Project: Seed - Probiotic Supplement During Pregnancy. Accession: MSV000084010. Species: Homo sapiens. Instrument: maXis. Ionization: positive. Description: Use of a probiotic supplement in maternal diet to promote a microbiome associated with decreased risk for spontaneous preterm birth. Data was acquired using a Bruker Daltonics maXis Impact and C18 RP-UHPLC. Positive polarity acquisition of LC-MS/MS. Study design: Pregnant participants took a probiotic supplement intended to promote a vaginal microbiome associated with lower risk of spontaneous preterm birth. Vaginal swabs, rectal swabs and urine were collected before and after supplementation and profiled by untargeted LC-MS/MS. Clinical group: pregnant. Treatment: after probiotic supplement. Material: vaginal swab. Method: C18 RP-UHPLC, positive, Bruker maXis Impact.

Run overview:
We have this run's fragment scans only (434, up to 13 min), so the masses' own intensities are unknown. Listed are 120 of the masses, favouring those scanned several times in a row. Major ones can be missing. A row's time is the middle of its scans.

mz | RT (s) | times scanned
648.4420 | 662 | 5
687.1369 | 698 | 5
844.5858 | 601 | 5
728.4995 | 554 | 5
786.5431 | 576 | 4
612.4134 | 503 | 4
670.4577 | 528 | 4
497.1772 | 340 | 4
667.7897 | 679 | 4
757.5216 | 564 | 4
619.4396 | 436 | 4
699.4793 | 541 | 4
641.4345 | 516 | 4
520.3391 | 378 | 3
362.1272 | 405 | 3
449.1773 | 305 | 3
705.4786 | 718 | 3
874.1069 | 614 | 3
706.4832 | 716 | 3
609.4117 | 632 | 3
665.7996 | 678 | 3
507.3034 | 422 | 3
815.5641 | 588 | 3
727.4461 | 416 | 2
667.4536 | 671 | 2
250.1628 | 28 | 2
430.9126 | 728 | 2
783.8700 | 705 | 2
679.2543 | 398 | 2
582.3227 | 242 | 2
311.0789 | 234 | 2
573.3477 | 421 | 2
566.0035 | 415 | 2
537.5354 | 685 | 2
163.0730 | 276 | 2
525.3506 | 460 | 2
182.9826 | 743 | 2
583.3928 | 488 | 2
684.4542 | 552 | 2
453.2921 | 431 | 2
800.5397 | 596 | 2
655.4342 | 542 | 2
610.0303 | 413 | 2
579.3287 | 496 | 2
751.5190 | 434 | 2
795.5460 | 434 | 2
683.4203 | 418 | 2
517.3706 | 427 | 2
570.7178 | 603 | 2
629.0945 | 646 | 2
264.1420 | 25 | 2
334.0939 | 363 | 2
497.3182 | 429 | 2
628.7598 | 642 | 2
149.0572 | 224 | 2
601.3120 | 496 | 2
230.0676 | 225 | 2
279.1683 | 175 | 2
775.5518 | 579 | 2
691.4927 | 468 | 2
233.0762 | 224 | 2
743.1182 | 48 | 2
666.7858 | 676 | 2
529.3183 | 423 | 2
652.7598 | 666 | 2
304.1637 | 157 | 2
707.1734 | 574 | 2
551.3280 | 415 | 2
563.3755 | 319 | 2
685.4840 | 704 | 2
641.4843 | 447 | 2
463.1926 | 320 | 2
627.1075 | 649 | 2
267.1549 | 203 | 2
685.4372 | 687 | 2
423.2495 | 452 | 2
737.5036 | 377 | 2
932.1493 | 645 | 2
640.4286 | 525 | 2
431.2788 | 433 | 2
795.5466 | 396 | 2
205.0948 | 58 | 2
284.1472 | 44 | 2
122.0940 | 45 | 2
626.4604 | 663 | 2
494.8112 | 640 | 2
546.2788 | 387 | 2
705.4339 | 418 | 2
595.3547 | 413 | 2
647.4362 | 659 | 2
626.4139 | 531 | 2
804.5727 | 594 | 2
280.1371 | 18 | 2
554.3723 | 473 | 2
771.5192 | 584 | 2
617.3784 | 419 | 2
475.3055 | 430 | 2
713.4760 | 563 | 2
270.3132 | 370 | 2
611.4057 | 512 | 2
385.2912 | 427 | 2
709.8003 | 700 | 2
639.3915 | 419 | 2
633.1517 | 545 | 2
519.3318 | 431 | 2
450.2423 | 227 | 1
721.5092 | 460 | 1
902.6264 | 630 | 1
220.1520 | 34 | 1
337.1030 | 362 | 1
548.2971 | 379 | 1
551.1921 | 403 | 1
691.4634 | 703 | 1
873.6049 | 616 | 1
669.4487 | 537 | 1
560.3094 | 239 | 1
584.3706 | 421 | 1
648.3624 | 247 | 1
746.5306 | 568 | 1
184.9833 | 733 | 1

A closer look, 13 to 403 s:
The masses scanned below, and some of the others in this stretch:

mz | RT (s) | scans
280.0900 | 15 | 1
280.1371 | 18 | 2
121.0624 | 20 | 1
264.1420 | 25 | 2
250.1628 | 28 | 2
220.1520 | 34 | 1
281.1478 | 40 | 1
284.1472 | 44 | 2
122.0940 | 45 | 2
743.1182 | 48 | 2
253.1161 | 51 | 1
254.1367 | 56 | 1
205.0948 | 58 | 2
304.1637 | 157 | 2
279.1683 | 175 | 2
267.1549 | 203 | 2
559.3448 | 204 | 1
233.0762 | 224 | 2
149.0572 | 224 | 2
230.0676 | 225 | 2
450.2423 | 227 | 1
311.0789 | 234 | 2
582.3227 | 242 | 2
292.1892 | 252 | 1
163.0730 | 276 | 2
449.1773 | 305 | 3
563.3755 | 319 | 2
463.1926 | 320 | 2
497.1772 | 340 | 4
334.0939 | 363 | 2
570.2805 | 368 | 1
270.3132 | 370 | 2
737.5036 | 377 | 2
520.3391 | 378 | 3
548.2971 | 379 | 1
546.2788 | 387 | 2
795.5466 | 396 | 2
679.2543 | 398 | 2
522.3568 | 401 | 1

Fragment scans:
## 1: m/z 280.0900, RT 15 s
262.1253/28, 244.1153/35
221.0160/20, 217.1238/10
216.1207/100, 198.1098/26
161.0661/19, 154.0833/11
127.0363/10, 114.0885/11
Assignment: Tentative composition C8H20NNaO6P+. This scan alone may not settle the call.

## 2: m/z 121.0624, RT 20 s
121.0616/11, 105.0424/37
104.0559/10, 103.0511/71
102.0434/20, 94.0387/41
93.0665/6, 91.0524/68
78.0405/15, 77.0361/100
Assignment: Formula candidates: C6H10NaO+, score 0.22. Losses from the precursor: H2O to 103.0511, CH2O to 91.0524.

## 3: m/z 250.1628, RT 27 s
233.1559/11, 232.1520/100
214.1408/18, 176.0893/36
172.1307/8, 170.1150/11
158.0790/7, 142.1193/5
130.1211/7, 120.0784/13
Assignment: Tentative composition C11H24NO5+. Another ion of the same compound would help confirm this.
Peak formulas, by exact mass:
232.1520 = C11H22NO4+
130.1211 = C7H16NO+

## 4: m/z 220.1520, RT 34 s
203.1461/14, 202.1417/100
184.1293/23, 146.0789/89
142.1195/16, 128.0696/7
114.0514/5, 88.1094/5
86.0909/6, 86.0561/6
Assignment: Losses from the precursor: H2O to 202.1417, 2 H2O to 184.1293.

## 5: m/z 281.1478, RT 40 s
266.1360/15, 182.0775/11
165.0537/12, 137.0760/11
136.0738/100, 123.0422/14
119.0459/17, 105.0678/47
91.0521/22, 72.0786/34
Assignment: Likely formula C14H20N2O4 ([M+H]+, ion C14H21N2O4+). Class: Carboxylic acids and derivatives.
Peak formulas, by exact mass:
165.0537 = C9H9O3+
119.0459 = C3H7N2O3+
105.0678 = C3H9N2O2+
91.0521 = C2H7N2O2+

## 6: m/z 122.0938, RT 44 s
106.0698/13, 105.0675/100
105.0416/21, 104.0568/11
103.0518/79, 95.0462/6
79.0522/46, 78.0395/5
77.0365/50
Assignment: Formula candidates: C3H12N3O2+, score 0.56. The first would be C3H11N3O2 as [M+H]+. Losses from the precursor: NH3 to 105.0675, C2H7N to 77.0365.

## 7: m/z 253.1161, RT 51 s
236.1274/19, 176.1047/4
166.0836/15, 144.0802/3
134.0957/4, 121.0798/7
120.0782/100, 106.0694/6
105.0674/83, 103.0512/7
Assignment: Formula candidates: C12H17N2O4+, score 0.08.

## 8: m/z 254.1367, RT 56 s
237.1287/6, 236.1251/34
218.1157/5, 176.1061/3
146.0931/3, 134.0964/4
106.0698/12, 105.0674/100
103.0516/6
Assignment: Tentatively the lipid CAR 4:0 (C11H21NO4, [M+Na]+). Another ion of the same compound would help confirm this.
Peak formulas, by exact mass:
236.1251 = C11H19NNaO3+

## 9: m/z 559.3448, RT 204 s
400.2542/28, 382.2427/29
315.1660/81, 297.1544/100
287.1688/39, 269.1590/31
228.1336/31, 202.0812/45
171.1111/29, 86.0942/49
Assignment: Likely formula C25H46N6O8 ([M+H]+, ion C25H47N6O8+).
Peak formulas, by exact mass:
400.2542 = C18H34N5O5+
228.1336 = C10H18N3O3+

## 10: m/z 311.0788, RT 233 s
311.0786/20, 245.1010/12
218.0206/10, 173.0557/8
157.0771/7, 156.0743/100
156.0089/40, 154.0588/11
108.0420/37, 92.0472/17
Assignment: Putatively Sulfadoxine (C12H14N4O4S, [M+H]+): COc1ncnc(NS(=O)(=O)c2ccc(N)cc2)c1OC The isomer Sulfadimethoxine (COc1cc(NS(=O)(=O)c2ccc(N)cc2)nc(OC)n1) fits about as well. Compound class: Benzene and substituted derivatives.
Peak formulas, by exact mass:
311.0786 = C12H15N4O4S+ precursor
245.1010 = C12H13N4O2+
173.0557 = C6H9N2O4+

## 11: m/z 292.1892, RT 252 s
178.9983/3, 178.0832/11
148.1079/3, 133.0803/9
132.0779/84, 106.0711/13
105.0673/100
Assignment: Formula candidates: C12H26N3O5+, score 0.17.

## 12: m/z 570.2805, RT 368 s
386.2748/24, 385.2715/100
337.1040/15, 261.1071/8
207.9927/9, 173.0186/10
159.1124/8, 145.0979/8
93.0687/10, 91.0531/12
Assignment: [M+H]+ of C28H44NO9P. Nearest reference: LPS 22:6; the fit is partial. Compound class: lysophosphatidylserine.
Peak formulas, by exact mass:
93.0687 = C7H9+
91.0531 = C7H7+

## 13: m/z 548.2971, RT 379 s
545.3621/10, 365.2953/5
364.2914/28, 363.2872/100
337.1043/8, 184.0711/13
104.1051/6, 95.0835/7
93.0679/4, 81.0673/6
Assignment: Composition C26H47NO9P+; not identified further. Class: Glycerophospholipids.
Peak formulas, by exact mass:
363.2872 = C23H39O3+
337.1043 = C13H22O8P+

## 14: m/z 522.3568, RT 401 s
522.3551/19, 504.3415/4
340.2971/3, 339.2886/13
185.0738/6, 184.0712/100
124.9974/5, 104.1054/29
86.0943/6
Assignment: Composition C26H53NO7P+; not identified further. Class: Glycerophospholipids.
Peak formulas, by exact mass:
522.3551 = C26H53NO7P+ precursor
339.2886 = C21H39O3+
104.1054 = C5H14NO+

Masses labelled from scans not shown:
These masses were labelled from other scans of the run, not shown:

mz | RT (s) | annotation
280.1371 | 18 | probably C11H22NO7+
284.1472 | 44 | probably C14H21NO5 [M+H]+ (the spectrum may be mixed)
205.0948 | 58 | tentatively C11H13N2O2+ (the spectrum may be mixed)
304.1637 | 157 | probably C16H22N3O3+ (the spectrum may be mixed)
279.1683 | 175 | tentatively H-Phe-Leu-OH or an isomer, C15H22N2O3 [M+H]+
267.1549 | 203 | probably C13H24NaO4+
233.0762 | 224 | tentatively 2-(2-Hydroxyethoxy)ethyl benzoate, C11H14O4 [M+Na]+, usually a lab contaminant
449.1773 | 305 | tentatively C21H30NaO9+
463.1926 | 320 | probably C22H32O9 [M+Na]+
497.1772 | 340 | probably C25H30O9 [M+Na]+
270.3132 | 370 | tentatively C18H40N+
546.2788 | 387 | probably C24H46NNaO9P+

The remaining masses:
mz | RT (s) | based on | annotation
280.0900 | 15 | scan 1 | tentatively C8H20NNaO6P+
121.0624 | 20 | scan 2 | unknown
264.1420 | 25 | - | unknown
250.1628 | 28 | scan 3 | tentatively C11H24NO5+
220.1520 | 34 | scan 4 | unknown
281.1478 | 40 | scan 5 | probably C14H20N2O4 [M+H]+
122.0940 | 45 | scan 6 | unknown
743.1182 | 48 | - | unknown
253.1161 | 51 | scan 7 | unknown
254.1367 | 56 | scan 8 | tentatively CAR 4:0, C11H21NO4 [M+Na]+
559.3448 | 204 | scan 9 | probably C25H46N6O8 [M+H]+
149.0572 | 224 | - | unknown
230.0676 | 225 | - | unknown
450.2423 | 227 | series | probably an ethoxylated polymer, one of a series with steps of C2H4O
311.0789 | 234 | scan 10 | putatively Sulfadoxine or an isomer, C12H14N4O4S [M+H]+, often an added standard
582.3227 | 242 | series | probably an ethoxylated polymer, one of a series with steps of C2H4O
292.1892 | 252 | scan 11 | unknown
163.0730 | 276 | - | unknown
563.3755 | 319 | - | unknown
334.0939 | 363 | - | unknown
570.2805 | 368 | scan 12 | tentatively LPS 22:6 or an isomer, C28H44NO9P [M+H]+
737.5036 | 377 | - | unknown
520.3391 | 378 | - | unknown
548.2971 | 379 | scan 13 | C26H47NO9P+
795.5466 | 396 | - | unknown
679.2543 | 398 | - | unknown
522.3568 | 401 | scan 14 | C26H53NO7P+